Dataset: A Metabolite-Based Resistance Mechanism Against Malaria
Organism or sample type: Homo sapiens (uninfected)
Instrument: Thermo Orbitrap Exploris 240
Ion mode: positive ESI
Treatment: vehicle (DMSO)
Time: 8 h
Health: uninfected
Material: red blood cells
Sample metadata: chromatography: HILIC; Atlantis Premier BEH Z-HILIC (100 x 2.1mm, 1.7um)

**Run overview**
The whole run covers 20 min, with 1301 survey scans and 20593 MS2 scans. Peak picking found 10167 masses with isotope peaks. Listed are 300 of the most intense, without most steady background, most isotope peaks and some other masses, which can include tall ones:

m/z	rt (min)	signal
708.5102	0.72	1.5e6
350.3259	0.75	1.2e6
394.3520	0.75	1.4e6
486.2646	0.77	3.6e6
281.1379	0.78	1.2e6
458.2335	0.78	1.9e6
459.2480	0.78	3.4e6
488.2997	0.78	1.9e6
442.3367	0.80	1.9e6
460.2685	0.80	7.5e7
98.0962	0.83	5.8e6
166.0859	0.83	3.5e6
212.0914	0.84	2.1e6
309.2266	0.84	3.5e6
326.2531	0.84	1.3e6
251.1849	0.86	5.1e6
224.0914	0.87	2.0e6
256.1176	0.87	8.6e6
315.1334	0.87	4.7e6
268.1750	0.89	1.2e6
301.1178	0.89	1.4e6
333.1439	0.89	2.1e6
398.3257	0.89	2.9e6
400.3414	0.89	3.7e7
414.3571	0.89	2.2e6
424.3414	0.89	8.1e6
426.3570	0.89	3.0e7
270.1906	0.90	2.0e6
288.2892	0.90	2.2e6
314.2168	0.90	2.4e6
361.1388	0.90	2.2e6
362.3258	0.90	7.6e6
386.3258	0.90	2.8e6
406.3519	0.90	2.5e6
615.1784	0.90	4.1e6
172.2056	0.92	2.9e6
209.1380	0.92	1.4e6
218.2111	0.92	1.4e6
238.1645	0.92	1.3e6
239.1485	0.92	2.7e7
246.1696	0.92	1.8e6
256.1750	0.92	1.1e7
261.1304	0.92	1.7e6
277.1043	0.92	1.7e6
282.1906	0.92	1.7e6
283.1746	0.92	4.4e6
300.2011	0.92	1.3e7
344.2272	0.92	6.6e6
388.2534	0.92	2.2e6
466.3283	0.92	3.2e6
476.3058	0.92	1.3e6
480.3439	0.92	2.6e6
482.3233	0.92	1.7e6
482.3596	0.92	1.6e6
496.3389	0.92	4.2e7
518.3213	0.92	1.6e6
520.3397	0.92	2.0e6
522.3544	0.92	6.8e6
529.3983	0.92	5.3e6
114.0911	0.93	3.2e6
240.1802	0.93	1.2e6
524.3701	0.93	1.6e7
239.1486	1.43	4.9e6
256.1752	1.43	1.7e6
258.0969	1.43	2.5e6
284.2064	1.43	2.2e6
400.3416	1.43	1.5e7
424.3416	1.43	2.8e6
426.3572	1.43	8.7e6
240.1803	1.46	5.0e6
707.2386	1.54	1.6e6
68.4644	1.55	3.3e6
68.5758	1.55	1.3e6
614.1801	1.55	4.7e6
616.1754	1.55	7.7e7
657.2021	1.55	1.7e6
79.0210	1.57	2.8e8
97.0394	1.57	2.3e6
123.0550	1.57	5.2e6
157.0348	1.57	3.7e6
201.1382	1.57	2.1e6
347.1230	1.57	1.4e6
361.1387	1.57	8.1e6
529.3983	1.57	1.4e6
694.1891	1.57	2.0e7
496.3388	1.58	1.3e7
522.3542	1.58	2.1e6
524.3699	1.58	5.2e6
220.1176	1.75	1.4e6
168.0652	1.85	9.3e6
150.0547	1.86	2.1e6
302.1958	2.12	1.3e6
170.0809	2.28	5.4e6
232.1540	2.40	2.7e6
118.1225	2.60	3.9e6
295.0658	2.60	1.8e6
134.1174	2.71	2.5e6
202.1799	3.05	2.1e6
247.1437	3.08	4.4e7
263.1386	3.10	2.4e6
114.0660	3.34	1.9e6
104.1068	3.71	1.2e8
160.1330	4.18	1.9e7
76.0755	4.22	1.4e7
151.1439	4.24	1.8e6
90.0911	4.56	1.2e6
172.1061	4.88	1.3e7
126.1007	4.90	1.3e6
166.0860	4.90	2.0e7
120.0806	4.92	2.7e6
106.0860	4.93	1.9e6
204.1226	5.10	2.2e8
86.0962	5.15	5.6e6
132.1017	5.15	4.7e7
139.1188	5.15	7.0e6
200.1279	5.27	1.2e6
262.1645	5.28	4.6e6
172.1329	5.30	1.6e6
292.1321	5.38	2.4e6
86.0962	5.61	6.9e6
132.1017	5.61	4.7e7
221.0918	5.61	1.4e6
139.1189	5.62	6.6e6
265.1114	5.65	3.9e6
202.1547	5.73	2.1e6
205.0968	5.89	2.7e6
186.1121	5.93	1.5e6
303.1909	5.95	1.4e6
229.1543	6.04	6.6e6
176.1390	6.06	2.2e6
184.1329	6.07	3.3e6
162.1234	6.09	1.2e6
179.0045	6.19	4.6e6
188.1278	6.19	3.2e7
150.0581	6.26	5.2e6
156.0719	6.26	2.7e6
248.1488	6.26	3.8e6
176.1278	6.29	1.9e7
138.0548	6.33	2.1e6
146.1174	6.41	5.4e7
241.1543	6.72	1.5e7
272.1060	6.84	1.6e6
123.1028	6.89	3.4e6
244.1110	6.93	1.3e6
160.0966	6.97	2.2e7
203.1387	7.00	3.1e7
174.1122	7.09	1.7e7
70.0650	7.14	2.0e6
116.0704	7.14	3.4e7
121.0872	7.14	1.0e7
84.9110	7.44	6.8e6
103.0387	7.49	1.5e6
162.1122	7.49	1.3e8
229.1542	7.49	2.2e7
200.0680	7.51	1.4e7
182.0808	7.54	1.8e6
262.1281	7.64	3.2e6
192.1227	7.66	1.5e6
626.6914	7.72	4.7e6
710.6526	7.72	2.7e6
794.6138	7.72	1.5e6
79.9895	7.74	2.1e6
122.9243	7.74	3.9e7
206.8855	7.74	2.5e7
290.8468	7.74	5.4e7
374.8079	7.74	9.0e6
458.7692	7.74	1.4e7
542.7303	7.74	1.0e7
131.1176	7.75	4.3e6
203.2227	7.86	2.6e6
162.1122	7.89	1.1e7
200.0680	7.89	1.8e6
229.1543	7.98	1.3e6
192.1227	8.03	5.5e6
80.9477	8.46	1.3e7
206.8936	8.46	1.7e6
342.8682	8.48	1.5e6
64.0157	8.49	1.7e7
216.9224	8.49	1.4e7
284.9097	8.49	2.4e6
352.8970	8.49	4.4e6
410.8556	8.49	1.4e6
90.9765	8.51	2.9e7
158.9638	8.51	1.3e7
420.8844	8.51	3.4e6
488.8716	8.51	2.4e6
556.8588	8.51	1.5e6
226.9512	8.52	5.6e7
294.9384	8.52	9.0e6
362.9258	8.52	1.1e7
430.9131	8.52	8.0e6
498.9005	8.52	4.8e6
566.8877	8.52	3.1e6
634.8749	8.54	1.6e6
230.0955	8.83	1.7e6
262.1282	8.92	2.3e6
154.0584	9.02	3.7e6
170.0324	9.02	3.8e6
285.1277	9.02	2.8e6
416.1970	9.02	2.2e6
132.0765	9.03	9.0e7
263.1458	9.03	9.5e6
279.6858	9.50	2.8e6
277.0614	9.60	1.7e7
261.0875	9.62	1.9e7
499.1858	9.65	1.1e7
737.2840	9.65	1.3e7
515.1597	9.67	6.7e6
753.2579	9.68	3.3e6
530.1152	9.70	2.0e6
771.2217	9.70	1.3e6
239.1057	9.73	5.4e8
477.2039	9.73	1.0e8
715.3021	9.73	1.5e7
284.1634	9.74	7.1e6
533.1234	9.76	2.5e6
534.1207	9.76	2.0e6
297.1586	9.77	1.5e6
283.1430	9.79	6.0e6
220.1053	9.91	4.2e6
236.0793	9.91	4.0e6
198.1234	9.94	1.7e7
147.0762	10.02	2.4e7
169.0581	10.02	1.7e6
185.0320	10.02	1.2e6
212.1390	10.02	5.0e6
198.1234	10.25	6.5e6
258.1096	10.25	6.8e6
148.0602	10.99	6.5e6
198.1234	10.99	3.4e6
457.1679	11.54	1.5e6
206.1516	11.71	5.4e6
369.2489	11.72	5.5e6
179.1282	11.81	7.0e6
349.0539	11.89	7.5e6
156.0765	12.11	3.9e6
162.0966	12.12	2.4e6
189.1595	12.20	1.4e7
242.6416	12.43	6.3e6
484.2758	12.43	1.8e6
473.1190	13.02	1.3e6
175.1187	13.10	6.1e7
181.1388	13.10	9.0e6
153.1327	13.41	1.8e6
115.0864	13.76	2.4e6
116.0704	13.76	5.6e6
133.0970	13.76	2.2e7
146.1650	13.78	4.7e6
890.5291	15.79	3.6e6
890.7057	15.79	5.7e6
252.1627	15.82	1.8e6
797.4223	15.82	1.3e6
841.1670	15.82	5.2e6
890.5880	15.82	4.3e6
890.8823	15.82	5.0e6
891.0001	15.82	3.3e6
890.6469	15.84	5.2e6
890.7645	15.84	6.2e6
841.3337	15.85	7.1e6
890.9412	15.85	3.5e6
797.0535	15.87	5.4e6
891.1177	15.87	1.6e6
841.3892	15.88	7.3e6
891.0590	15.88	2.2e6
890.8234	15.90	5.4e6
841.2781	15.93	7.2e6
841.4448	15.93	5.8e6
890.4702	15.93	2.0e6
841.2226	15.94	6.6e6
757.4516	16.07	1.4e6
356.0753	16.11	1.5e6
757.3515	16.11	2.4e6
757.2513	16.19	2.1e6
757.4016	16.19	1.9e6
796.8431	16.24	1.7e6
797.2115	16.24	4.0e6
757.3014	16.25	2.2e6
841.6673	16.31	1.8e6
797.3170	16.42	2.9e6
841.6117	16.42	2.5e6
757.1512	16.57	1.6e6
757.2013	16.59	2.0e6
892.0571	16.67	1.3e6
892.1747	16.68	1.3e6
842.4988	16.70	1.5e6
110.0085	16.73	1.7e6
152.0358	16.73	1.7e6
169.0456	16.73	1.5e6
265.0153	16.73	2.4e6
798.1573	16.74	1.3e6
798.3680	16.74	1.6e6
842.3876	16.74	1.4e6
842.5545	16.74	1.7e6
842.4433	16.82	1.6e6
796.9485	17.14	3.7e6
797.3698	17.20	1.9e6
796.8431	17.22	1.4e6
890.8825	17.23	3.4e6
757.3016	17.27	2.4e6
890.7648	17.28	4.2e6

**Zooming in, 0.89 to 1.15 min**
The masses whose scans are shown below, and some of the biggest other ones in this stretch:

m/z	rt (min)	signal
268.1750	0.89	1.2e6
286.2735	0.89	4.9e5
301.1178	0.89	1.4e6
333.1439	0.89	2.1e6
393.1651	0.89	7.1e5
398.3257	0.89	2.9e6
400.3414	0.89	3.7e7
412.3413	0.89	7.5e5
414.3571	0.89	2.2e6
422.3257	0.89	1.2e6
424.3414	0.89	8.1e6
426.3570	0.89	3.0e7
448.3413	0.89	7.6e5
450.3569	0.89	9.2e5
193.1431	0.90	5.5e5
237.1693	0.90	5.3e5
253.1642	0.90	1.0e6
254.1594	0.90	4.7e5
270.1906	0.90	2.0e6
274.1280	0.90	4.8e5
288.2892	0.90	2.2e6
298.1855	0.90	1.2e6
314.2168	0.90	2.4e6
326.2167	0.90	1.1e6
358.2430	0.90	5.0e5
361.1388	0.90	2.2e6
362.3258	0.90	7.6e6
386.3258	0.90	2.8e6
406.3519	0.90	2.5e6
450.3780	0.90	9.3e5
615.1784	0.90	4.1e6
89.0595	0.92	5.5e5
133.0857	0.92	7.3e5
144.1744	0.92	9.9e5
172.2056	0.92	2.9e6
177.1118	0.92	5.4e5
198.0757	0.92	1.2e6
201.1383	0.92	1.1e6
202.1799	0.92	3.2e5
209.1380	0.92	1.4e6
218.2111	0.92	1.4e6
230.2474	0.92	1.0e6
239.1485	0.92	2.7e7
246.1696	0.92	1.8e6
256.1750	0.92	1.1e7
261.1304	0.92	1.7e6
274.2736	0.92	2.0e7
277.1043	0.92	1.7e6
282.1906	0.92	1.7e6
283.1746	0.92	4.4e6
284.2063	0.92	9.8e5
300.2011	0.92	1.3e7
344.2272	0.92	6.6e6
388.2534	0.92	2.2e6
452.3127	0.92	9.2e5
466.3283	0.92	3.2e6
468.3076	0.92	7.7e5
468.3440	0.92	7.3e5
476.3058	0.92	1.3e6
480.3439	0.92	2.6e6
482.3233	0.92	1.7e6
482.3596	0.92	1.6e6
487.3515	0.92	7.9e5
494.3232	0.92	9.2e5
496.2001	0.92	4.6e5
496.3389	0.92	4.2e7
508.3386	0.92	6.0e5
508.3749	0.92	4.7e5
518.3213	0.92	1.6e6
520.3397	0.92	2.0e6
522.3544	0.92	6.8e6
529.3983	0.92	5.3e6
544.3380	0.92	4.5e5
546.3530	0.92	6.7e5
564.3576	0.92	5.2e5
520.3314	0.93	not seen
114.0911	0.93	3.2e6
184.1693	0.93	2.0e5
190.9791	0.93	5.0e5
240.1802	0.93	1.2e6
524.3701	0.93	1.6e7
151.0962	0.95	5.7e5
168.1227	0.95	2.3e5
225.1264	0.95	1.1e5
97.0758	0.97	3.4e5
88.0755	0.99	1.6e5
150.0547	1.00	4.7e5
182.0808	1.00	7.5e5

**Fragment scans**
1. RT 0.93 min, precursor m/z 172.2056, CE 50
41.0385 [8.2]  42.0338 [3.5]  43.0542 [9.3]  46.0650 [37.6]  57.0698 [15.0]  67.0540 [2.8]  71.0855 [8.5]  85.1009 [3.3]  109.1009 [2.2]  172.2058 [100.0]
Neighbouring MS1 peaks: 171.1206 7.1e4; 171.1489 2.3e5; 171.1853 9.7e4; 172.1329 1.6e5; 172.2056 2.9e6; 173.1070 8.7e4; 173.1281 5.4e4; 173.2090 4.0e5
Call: Likely formula C11H25N ([M+H]+, ion C11H26N+).
Possible structures for C11H25N [M+H]+ (probability): N,N-dimethylnonan-1-amine, CCCCCCCCCN(C)C, p=0.46 | other, p=0.54
Fragment ions: 41.0385 C3H5+ | 43.0542 C3H7+ | 46.0650 C2H8N+ | 57.0698 C4H9+ | 71.0855 C5H11+ | 85.1009 C6H13+ loss of C5H13N | 172.2058 precursor

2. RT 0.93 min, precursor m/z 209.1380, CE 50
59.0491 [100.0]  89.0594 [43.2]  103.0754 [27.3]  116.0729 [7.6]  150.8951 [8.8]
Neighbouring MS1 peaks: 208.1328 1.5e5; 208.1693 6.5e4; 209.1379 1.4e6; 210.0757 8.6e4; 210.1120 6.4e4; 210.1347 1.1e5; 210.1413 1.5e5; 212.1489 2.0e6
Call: Likely COCCOCCOCCOCCO (C9H20O5, [M+H]+).
Possible structures for C9H20O5 [M+H]+ (probability): COCCOCCOCCOCCO, p=0.79 | other, p=0.21
Fragment ions: 59.0491 C3H7O+ | 89.0594 C4H9O2+ | 103.0754 C5H11O2+ (piece *CCOCCOC)

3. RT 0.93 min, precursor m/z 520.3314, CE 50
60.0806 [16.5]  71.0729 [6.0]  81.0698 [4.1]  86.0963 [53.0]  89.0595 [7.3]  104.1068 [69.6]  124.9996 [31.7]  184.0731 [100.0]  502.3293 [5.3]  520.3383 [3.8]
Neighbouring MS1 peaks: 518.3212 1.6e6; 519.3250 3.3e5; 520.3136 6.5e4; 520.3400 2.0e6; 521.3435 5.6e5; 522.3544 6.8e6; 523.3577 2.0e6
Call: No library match. Formula: undetermined. Low-mass fragments fit 104.1068 C5H14NO+, 89.0595 C4H9O2+, 86.0963 C5H12N+, 60.0806 C3H10N+. Possible markers: 104.1068 (choline).

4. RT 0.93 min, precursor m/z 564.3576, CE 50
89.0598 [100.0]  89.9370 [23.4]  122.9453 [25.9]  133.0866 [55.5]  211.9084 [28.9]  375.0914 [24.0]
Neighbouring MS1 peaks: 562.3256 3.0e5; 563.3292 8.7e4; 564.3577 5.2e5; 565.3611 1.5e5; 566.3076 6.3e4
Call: Likely dodecaethylene glycol, OCCOCCOCCOCCOCCOCCOCCOCCOCCOCCOCCOCCO (C24H50O13, [M+NH4]+).
Possible structures for C24H50O13 [M+NH4]+ (probability): dodecaethylene glycol, OCCOCCOCCOCCOCCOCCOCCOCCOCCOCCOCCOCCO, p=0.76 | other, p=0.24
Fragment ions: 89.0598 C4H9O2+ (piece *CCOCCO) | 133.0866 C6H13O3+ (piece *CCOCCOCCO)

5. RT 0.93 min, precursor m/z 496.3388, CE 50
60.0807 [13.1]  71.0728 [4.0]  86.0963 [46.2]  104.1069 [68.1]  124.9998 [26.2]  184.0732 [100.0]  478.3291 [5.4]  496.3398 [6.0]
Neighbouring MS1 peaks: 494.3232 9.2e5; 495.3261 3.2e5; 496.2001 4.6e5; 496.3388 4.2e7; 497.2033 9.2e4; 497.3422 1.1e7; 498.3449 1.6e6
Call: lysophosphatidylcholine; LPC 16:0; C24H50NO7P; [M+H]+.
Fragment ions: 60.0807 C3H10N+ | 86.0963 C5H12N+ | 104.1069 C5H14NO+ | 124.9998 C2H6O4P+ | 184.0732 C5H15NO4P+ | 478.3291 C24H49NO6P+ loss of H2O | 496.3398 precursor

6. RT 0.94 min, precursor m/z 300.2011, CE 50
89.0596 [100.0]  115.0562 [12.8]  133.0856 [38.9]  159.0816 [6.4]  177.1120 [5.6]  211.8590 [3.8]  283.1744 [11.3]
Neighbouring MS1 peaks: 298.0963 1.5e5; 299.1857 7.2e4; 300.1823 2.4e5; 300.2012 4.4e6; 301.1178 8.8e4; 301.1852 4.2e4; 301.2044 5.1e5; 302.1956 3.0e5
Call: Best structure, with high confidence: Hexaethylene glycol, OCCOCCOCCOCCOCCOCCO (C12H26O7, [M+NH4]+).
Possible structures for C12H26O7 [M+NH4]+ (probability): Hexaethylene glycol, OCCOCCOCCOCCOCCOCCO, p=0.90 | other, p=0.10
Fragment ions: 89.0596 C4H9O2+ (piece *CCOCCO) | 133.0856 C6H13O3+ (piece *CCOCCOCCO) | 283.1744 C12H27O7+ loss of NH3

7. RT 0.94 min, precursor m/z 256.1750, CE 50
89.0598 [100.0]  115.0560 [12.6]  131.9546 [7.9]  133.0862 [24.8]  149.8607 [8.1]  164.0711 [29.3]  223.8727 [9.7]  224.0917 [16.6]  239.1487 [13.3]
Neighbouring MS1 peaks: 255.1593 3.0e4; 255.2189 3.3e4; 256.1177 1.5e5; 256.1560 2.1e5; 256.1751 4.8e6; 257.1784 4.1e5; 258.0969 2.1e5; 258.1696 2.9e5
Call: [M+NH4]+ of C10H22O6; a weak lead is pentaethylene glycol, OCCOCCOCCOCCOCCO or something close to it.
Possible structures for C10H22O6 [M+NH4]+ (probability): pentaethylene glycol, OCCOCCOCCOCCOCCO, p=0.49 | other, p=0.51
Fragment ions: 89.0598 C4H9O2+ | 133.0862 C6H13O3+ | 239.1487 C10H23O6+ loss of NH3

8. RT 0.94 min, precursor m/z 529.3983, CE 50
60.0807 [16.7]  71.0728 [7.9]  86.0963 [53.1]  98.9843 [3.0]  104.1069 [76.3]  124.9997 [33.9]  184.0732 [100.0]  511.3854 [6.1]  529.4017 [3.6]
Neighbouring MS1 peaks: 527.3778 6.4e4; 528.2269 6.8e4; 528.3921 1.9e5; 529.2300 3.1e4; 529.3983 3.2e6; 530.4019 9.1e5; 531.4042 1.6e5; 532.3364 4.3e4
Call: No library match. Candidate ion formulas, none certain: C25H58N2O7P+, score 0.48. Low-mass fragments fit 104.1069 C5H14NO+, 86.0963 C5H12N+, 60.0807 C3H10N+. Possible markers: 104.1069 (choline).

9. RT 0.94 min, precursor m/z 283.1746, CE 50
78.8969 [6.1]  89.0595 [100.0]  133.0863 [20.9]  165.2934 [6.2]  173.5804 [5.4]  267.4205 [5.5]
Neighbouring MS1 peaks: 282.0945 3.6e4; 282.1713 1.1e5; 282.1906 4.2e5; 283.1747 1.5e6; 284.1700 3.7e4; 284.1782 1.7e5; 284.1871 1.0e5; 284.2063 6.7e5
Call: Appears at about the same time as scan 6, and together they fit one molecule, C12H26O7, as [M+NH4]+ there and [M+H]+ here. [M+H]+ of C12H26O7; a weak lead is Hexaethylene glycol, OCCOCCOCCOCCOCCOCCO or something close to it.
Possible structures for C12H26O7 [M+H]+ (probability): Hexaethylene glycol, OCCOCCOCCOCCOCCOCCO, p=0.49 | other, p=0.51
Fragment ions: 89.0595 C4H9O2+ | 133.0863 C6H13O3+

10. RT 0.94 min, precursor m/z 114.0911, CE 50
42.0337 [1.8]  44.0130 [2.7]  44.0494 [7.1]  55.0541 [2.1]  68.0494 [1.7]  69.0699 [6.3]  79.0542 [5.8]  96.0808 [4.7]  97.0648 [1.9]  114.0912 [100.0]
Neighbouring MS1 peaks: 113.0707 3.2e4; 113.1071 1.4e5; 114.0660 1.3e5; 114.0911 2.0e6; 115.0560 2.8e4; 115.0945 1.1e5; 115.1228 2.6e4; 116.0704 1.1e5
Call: Likely Caprolactam, OC1=NCCCCC1 (C6H11NO, [M+H]+).
Possible structures for C6H11NO [M+H]+ (probability): Caprolactam, OC1=NCCCCC1, p=0.80 | Cyclohexanone oxime, ON=C1CCCCC1, p=0.09 | other, p=0.11
Fragment ions: 42.0337 C2H4N+ loss of C4H8O | 44.0130 CH2NO+ loss of C5H10 | 44.0494 C2H6N+ loss of C4H6O | 55.0541 C4H7+ loss of C2H5NO | 68.0494 C4H6N+ loss of C2H6O | 69.0699 C5H9+ loss of CH3NO | 79.0542 C6H7+ loss of H2O + NH3 | 96.0808 C6H10N+ loss of H2O | 97.0648 C6H9O+ loss of NH3 | 114.0912 precursor

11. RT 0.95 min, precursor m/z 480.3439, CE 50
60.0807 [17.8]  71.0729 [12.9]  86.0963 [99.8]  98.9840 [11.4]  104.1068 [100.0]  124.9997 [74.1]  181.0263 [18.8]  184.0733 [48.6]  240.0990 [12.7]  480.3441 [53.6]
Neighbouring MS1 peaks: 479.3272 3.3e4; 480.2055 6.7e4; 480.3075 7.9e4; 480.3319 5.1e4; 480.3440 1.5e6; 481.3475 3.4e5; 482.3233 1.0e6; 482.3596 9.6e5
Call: Likely formula C24H50NO6P ([M+H]+, ion C24H51NO6P+).
Fragment ions: 60.0807 C3H10N+ | 86.0963 C5H12N+ | 98.9840 H4O4P+ | 104.1068 C5H14NO+ | 124.9997 C2H6O4P+ | 181.0263 C5H10O5P+ | 184.0733 C5H15NO4P+ | 240.0990 C8H19NO5P+ | 480.3441 precursor

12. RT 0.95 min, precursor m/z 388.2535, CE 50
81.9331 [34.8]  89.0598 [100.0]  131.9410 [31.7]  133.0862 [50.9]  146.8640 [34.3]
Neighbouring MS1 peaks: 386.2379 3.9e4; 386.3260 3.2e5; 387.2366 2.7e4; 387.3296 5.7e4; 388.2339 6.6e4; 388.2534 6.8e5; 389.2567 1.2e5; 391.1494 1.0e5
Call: Likely Octaethylene glycol, OCCOCCOCCOCCOCCOCCOCCOCCO (C16H34O9, [M+NH4]+).
Possible structures for C16H34O9 [M+NH4]+ (probability): Octaethylene glycol, OCCOCCOCCOCCOCCOCCOCCOCCO, p=0.83 | other, p=0.17
Fragment ions: 89.0598 C4H9O2+ (piece *CCOCCO) | 133.0862 C6H13O3+ (piece *CCOCCOCCO)

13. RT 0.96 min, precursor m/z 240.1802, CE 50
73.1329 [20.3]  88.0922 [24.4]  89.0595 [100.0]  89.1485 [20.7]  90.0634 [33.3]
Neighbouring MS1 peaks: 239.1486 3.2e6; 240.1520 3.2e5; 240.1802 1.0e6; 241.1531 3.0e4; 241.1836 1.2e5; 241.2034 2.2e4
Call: Tentative composition C10H26NO5+. A better scan would help confirm this.
Fragment ions: 89.0595 C4H9O2+

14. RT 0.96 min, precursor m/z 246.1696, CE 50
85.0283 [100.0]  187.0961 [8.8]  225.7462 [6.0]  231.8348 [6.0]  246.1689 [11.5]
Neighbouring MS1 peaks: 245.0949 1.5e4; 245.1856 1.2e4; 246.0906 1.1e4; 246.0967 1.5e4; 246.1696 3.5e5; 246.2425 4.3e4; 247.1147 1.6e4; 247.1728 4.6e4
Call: Ion formula C12H24NO4+; adduct and structure open.
Fragment ions: 85.0283 C4H5O2+ | 187.0961 C9H15O4+ loss of C3H9N | 246.1689 precursor

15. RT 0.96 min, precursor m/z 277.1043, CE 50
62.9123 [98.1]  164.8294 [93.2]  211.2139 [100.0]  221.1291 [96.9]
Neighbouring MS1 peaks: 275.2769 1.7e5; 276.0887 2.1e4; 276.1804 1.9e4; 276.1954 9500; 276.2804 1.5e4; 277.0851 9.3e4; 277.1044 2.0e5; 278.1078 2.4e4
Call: Appears at about the same time as scan 7, and the two masses fit one molecule, C10H22O6, as [M+NH4]+ there and [M+K]+ here. So this ion is probably C10H22KO6+.

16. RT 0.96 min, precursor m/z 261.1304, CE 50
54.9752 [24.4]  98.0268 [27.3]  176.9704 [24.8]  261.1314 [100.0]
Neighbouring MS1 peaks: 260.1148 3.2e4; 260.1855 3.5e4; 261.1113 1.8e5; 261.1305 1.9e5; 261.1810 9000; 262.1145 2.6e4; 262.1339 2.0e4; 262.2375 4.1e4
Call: Elutes with scan 7, and together they fit one molecule, C10H22O6, as [M+NH4]+ there and [M+Na]+ here. That would make the ion C10H22NaO6+.

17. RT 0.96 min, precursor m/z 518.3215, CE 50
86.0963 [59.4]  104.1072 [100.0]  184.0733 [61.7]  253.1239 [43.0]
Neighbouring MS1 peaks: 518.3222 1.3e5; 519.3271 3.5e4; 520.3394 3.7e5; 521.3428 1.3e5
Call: Appears at about the same time as scan 5, and the two masses fit one molecule, C24H50NO7P, as [M+H]+ there and [M+Na]+ here. Probably LPC 16:0, C24H50NO7P, as [M+Na]+. Another ion of the same compound would help confirm this.
Fragment ions: 86.0963 C5H12N+ | 104.1072 C5H14NO+

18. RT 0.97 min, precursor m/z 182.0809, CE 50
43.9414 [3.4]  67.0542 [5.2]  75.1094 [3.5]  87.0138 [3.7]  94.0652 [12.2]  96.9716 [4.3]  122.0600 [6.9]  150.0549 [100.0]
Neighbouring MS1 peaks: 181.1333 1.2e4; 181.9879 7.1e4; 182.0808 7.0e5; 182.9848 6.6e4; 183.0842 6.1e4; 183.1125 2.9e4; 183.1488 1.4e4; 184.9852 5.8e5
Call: Likely formula C9H11NO3 ([M+H]+, ion C9H12NO3+).
Possible structures for C9H11NO3 [M+H]+ (probability): 3-hydroxy-5-(methoxymethyl)-2-methylpyridine-4-carbaldehyde, COCc1cnc(C)c(O)c1C=O, p=0.13 | 1-methoxy-6-methyl-1,3-dihydrofuro[3,4-c]pyridin-7-ol, COC1OCc2cnc(C)c(O)c21, p=0.07 | other, p=0.80
Fragment ions: 67.0542 C5H7+ | 94.0652 C6H8N+ loss of C3H4O3 | 122.0600 C7H8NO+ loss of C2H4O2 | 150.0549 C8H8NO2+ loss of CH4O

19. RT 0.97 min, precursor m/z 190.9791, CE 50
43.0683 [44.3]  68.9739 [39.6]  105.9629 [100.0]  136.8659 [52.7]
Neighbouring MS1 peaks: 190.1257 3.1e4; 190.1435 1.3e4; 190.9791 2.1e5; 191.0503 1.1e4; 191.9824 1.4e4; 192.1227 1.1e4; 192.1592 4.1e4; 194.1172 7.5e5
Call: Reads as inorganic or metal-containing ion.

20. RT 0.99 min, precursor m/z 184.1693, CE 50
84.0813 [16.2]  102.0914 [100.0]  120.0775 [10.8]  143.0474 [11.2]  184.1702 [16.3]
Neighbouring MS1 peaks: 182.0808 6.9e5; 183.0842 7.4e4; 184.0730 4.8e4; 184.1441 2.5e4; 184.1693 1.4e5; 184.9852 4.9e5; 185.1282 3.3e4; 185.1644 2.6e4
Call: Likely formula C11H21NO ([M+H]+, ion C11H22NO+).
Fragment ions: 84.0813 C5H10N+ | 102.0914 C5H12NO+ loss of C6H10 | 184.1702 precursor

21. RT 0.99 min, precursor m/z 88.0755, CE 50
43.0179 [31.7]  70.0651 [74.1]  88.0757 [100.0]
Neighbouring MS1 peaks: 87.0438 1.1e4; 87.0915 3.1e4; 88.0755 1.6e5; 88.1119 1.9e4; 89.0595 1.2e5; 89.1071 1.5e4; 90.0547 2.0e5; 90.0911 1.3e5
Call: Likely formula C4H9NO ([M+H]+, ion C4H10NO+).
Possible structures for C4H9NO [M+H]+ (probability): Dimethylacetamide, CC(=O)N(C)C, p=0.12 | 3-aminobutan-2-one, CC(=O)C(C)N, p=0.07 | pyrrolidin-3-ol, OC1CCNC1, p=0.04 | 2-(1-Aziridinyl)ethanol, OCCN1CC1, p=0.03 | other, p=0.74
Fragment ions: 43.0179 C2H3O+ loss of C2H7N | 70.0651 C4H8N+ loss of H2O | 88.0757 precursor

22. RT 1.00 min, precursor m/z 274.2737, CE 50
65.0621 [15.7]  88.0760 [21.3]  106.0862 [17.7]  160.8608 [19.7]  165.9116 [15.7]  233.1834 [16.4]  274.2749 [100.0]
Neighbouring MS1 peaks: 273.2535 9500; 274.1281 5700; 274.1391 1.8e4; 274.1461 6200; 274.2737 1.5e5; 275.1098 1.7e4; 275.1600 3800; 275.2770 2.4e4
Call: Ion formula C16H36NO2+; adduct and structure open.

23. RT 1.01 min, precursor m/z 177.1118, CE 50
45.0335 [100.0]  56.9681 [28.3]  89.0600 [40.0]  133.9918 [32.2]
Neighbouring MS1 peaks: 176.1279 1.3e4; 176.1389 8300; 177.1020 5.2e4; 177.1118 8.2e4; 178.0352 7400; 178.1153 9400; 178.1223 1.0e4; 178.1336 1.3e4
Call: Likely formula C8H16O4 ([M+H]+, ion C8H17O4+).
Possible structures for C8H16O4 [M+H]+ (probability): Metaldehyde, CC1OC(C)OC(C)OC(C)O1, p=0.40 | 12-Crown-4, C1COCCOCCOCCO1, p=0.16 | 1,1-dimethoxyethyl butanoate, CCCC(=O)OC(C)(OC)OC, p=0.04 | other, p=0.40
Fragment ions: 45.0335 C2H5O+ | 89.0600 C4H9O2+ loss of C4H8O2

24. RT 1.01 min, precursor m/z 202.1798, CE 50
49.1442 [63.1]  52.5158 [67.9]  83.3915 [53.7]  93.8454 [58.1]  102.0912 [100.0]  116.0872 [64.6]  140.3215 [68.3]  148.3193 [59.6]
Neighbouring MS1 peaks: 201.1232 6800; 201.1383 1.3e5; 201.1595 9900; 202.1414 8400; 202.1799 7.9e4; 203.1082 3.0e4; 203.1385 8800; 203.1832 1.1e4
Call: Ion formula C11H24NO2+; adduct and structure open. A better scan would help confirm this. Much of the strong signal is not assigned to this ion.

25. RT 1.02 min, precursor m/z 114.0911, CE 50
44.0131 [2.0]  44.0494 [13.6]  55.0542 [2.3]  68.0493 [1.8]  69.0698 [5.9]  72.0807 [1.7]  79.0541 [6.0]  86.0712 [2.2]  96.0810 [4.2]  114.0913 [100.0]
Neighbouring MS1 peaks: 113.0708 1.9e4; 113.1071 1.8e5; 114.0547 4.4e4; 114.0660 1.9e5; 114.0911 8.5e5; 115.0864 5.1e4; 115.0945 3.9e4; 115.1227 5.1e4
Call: Likely Caprolactam, OC1=NCCCCC1 (C6H11NO, [M+H]+).
Possible structures for C6H11NO [M+H]+ (probability): Caprolactam, OC1=NCCCCC1, p=0.78 | Cyclohexanone oxime, ON=C1CCCCC1, p=0.09 | other, p=0.13
Fragment ions: 44.0131 CH2NO+ loss of C5H10 | 44.0494 C2H6N+ loss of C4H6O | 55.0542 C4H7+ loss of C2H5NO | 68.0493 C4H6N+ loss of C2H6O | 69.0698 C5H9+ loss of CH3NO | 72.0807 C4H10N+ loss of C2H2O | 79.0541 C6H7+ loss of H2O + NH3 | 96.0810 C6H10N+ loss of H2O | 114.0913 precursor

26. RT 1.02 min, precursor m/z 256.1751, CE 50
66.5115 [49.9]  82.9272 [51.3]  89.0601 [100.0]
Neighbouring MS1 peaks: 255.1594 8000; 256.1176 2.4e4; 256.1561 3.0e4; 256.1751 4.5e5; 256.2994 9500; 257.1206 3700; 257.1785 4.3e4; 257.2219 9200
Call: Ion formula C10H26NO6+; adduct and structure open. A better scan would help confirm this. Much of the strong signal is not assigned to this ion.

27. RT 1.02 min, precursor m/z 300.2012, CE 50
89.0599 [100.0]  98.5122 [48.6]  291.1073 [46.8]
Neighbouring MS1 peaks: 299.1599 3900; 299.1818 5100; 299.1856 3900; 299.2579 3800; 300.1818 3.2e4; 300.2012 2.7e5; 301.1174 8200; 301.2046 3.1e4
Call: Likely Hexaethylene glycol, OCCOCCOCCOCCOCCOCCO (C12H26O7, [M+NH4]+). Class: Organooxygen compounds. A better scan would help confirm this.
Possible structures for C12H26O7 [M+NH4]+ (probability): Hexaethylene glycol, OCCOCCOCCOCCOCCOCCO, p=0.83 | other, p=0.17
Fragment ions: 89.0599 C4H9O2+ (piece *CCOCCO)

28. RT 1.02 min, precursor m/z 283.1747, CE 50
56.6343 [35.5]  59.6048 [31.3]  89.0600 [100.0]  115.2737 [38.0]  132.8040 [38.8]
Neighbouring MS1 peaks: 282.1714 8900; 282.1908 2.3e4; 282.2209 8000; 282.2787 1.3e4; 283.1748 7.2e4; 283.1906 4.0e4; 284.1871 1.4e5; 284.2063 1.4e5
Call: Appears at about the same time as scan 6, and together they fit one molecule, C12H26O7, as [M+NH4]+ there and [M+H]+ here. The ion is then C12H27O7+.

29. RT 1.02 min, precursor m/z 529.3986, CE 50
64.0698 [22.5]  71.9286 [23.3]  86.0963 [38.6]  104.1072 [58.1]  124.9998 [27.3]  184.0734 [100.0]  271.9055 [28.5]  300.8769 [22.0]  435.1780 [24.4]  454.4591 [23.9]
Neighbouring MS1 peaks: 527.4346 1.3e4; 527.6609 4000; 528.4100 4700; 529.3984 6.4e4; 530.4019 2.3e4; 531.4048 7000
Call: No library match. Candidate ion formulas, none certain: C32H53N2O4+, score 0.18. Low-mass fragments fit 104.1072 C5H14NO+, 86.0963 C5H12N+. Possible markers: 104.1072 (choline).

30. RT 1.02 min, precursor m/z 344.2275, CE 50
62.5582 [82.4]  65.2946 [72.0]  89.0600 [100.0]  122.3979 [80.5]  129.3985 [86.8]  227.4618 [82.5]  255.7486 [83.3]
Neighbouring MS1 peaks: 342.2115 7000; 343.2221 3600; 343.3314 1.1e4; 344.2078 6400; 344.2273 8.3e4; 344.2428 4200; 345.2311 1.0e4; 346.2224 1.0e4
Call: Ion formula C14H34NO8+; adduct and structure open. A better scan would help confirm this. Much of the strong signal is not assigned to this ion.

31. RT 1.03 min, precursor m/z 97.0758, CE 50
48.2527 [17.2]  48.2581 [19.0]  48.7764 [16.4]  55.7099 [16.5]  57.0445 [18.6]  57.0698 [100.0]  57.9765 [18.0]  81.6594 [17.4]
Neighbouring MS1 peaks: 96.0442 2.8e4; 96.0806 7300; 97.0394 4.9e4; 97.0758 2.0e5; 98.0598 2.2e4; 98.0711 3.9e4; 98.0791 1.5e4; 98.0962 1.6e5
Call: Likely formula C5H8N2 ([M+H]+, ion C5H9N2+).
Possible structures for C5H8N2 [M+H]+ (probability): 3,5-Dimethylpyrazole, Cc1cc(C)[nH]n1, p=0.14 | other, p=0.86
Fragment ions: 57.0445 C2H5N2+ loss of C3H4 | 57.0698 C4H9+ loss of CN2

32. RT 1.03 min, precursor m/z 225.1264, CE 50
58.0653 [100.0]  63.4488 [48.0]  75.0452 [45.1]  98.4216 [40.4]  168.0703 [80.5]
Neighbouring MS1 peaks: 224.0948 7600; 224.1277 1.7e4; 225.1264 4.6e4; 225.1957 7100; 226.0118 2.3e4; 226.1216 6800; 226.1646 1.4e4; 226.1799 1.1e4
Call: Likely formula C8H20N2O3S ([M+H]+, ion C8H21N2O3S+).

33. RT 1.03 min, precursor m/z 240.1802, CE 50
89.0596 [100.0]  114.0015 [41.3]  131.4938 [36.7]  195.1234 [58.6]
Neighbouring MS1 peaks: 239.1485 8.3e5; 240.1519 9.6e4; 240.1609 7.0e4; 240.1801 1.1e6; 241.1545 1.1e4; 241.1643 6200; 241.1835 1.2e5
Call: Tentative composition C10H26NO5+.
Fragment ions: 89.0596 C4H9O2+ | 195.1234 C8H19O5+ loss of C2H7N

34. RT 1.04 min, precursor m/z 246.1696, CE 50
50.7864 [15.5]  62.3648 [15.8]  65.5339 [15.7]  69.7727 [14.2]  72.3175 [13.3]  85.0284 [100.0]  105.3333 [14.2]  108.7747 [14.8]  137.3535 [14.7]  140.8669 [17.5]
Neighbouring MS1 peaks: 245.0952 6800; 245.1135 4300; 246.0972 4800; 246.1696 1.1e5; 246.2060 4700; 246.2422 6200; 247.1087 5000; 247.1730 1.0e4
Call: Ion formula C12H24NO4+; adduct and structure open. A better scan would help confirm this. Much of the strong signal is not assigned to this ion.

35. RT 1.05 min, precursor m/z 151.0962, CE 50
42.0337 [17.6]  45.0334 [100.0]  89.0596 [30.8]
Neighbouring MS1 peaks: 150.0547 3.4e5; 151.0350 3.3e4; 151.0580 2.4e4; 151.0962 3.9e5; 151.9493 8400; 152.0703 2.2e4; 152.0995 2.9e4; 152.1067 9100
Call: [M+H]+ of C6H14O4; best candidate, uncertain: Triethylene glycol, OCCOCCOCCO.
Possible structures for C6H14O4 [M+H]+ (probability): Triethylene glycol, OCCOCCOCCO, p=0.55 | other, p=0.45
Fragment ions: 45.0334 C2H5O+ | 89.0596 C4H9O2+ loss of C2H6O2

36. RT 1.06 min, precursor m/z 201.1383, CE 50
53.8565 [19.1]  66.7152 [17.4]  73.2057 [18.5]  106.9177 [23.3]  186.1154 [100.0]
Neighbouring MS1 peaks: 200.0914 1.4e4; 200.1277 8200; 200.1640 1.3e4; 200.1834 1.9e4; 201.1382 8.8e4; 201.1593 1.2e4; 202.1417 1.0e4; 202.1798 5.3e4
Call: Likely formula C13H16N2 ([M+H]+, ion C13H17N2+). A better scan would help confirm this.
Possible structures for C13H18N2O [M+H-H2O]+ (probability): 5-MeO-DMT, COc1ccc2[nH]cc(CCN(C)C)c2c1, p=0.10 | other, p=0.90
Fragment ions: 186.1154 C12H14N2+•

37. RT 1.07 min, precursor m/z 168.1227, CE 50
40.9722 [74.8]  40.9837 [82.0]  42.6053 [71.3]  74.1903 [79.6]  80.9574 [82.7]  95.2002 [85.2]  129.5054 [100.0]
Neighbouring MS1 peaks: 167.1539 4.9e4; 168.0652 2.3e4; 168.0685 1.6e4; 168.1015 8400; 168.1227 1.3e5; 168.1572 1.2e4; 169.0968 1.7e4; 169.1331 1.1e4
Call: Tentative composition C6H18NO4+. A better scan would help confirm this. Much of the strong signal is not assigned to this ion.

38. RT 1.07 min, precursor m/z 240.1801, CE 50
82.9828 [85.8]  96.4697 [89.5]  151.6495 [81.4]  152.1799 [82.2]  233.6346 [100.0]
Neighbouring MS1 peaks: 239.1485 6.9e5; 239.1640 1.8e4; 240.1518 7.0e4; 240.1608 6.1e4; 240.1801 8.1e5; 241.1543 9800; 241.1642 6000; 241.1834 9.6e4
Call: Tentative composition C10H26NO5+. A better scan would help confirm this. Much of the strong signal is not assigned to this ion.

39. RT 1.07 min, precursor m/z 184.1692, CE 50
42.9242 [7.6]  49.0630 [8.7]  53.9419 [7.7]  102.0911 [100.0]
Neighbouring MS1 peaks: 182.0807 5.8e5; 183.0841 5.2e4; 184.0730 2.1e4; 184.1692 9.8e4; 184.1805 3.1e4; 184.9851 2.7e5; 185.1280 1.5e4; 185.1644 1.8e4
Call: Likely formula C11H21NO ([M+H]+, ion C11H22NO+).
Fragment ions: 102.0911 C5H12NO+ loss of C6H10

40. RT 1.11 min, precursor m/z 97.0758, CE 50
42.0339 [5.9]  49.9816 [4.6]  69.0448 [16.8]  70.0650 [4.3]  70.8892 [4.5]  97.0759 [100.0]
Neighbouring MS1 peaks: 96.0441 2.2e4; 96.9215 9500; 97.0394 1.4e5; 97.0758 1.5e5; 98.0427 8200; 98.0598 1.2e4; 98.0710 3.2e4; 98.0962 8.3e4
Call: Likely formula C5H8N2 ([M+H]+, ion C5H9N2+). The spectrum may be mixed.
Possible structures for C5H8N2 [M+H]+ (probability): (1-methylcyclopropyl)cyanamide, CC1(NC#N)CC1, p=0.06 | 2-(ethylamino)prop-2-enenitrile, C=C(C#N)NCC, p=0.03 | 1-(2H-azirin-3-yl)azetidine, C1CN(C2=NC2)C1, p=0.03 | other, p=0.88
Fragment ions: 42.0339 C2H4N+ loss of C3H5N | 69.0448 C3H5N2+ loss of C2H4 | 70.0650 C4H8N+ loss of HCN | 97.0759 precursor

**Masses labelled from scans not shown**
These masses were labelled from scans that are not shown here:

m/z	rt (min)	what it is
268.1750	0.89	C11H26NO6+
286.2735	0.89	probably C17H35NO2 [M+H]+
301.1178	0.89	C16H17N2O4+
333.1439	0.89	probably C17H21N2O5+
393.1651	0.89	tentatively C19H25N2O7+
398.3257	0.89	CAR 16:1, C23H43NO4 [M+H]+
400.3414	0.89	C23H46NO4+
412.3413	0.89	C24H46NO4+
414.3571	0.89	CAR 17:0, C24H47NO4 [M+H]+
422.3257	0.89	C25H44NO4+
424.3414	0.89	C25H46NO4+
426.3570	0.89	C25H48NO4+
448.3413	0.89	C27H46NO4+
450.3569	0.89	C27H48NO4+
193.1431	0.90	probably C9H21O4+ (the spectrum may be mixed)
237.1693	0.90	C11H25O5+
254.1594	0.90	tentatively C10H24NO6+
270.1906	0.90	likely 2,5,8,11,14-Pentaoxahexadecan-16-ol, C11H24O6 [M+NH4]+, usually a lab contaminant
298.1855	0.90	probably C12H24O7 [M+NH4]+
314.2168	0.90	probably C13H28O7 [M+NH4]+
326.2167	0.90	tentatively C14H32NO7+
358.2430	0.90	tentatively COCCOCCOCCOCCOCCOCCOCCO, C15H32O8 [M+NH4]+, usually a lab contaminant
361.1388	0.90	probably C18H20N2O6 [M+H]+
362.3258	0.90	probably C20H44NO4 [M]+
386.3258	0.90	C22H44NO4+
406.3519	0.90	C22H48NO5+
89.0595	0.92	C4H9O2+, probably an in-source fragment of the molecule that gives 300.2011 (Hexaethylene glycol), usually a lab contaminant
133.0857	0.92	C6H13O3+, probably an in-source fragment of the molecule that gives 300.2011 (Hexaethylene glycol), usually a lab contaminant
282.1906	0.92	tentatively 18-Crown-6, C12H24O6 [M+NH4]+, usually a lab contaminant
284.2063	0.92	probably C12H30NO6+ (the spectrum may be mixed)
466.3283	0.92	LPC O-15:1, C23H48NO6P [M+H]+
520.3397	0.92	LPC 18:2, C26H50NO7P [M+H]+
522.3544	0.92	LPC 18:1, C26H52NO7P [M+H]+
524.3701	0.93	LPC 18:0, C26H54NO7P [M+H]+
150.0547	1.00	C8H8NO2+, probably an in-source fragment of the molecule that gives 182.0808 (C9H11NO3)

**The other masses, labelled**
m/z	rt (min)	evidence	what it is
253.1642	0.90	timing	probably [M+H]+ of the molecule that gives 270.1906 (likely 2,5,8,11,14-Pentaoxahexadecan-16-ol), usually a lab contaminant
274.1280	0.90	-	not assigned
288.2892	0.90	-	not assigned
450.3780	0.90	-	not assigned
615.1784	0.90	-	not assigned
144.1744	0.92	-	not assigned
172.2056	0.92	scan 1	probably C11H25N [M+H]+
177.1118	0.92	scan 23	probably C8H16O4 [M+H]+
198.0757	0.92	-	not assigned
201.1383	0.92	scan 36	probably C13H16N2 [M+H]+
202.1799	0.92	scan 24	probably C11H24NO2+ (the spectrum may be mixed)
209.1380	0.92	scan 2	likely COCCOCCOCCOCCO, C9H20O5 [M+H]+, usually a lab contaminant
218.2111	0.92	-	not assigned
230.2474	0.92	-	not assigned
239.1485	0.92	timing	probably [M+H]+ of the molecule that gives 256.1750 (tentatively pentaethylene glycol or an isomer), usually a lab contaminant
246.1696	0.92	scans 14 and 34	C12H24NO4+
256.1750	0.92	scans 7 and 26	tentatively pentaethylene glycol or an isomer, C10H22O6 [M+NH4]+, usually a lab contaminant
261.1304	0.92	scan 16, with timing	probably [M+Na]+ of the molecule that gives 256.1750 (tentatively pentaethylene glycol or an isomer), usually a lab contaminant
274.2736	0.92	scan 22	probably C16H36NO2+
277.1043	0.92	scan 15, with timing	probably [M+K]+ of the molecule that gives 256.1750 (tentatively pentaethylene glycol or an isomer), usually a lab contaminant
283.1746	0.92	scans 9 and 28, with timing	probably [M+H]+ of the molecule that gives 300.2011 (Hexaethylene glycol), usually a lab contaminant
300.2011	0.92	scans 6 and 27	Hexaethylene glycol, C12H26O7 [M+NH4]+, usually a lab contaminant
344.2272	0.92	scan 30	probably C14H34NO8+ (the spectrum may be mixed), in a PEG-type series, so probably a contaminant
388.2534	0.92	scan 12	likely Octaethylene glycol, C16H34O9 [M+NH4]+, usually a lab contaminant
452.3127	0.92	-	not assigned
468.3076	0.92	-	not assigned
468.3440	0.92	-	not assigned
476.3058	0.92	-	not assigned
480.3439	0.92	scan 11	probably C24H50NO6P [M+H]+
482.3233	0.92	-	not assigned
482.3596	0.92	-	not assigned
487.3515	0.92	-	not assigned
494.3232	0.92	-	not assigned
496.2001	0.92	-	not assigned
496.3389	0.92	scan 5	LPC 16:0, C24H50NO7P [M+H]+
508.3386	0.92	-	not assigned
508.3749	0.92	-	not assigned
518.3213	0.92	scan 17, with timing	probably [M+Na]+ of the molecule that gives 496.3389 (LPC 16:0)
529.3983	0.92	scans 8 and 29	not assigned
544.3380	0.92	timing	probably [M+Na]+ of the molecule that gives 522.3544 (LPC 18:1)
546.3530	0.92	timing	probably [M+Na]+ of the molecule that gives 524.3701 (LPC 18:0)
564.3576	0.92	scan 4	likely dodecaethylene glycol, C24H50O13 [M+NH4]+, usually a lab contaminant
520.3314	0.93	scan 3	not assigned
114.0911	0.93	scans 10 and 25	likely Caprolactam, C6H11NO [M+H]+, usually a lab contaminant
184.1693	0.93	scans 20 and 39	probably C11H21NO [M+H]+
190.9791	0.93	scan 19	probably an inorganic or metal-containing ion
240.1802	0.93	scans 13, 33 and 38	tentatively C10H26NO5+
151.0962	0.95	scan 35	tentatively Triethylene glycol, C6H14O4 [M+H]+, usually a lab contaminant
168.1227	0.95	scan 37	tentatively C6H18NO4+ (the spectrum may be mixed), in a PEG-type series, so probably a contaminant
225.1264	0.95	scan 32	probably C8H20N2O3S [M+H]+
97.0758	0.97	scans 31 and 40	probably C5H8N2 [M+H]+
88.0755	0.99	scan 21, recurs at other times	probably C4H9NO [M+H]+ (perhaps background, or a peak's tail)
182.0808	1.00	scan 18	probably C9H11NO3 [M+H]+

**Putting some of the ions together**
- At 0.90 min, 2 masses probably come from one molecule, likely 2,5,8,11,14-Pentaoxahexadecan-16-ol (C11H24O6), usually a lab contaminant: 270.1906 [M+NH4]+ and 253.1642 [M+H]+.
- At 0.92 min, 2 masses probably come from one molecule, LPC 16:0 (C24H50NO7P): 496.3389 [M+H]+ and 518.3213 [M+Na]+.
- At 0.92 min, 4 masses probably come from one molecule, Hexaethylene glycol (C12H26O7), usually a lab contaminant: 300.2011 [M+NH4]+, 283.1746 [M+H]+, 89.0595 fragment and 133.0857 fragment.
- At 0.92 min, 2 masses probably come from one molecule, LPC 18:1 (C26H52NO7P): 522.3544 [M+H]+ and 544.3380 [M+Na]+.
- At 0.92 min, 4 masses probably come from one molecule, tentatively pentaethylene glycol or an isomer (C10H22O6), usually a lab contaminant: 256.1750 [M+NH4]+, 239.1485 [M+H]+, 261.1304 [M+Na]+ and 277.1043 [M+K]+.
- At 0.93 min, 2 masses probably come from one molecule, LPC 18:0 (C26H54NO7P): 524.3701 [M+H]+ and 546.3530 [M+Na]+.
- At 1.00 min, 2 masses probably come from one molecule, C9H11NO3: 182.0808 [M+H]+ and 150.0547 fragment.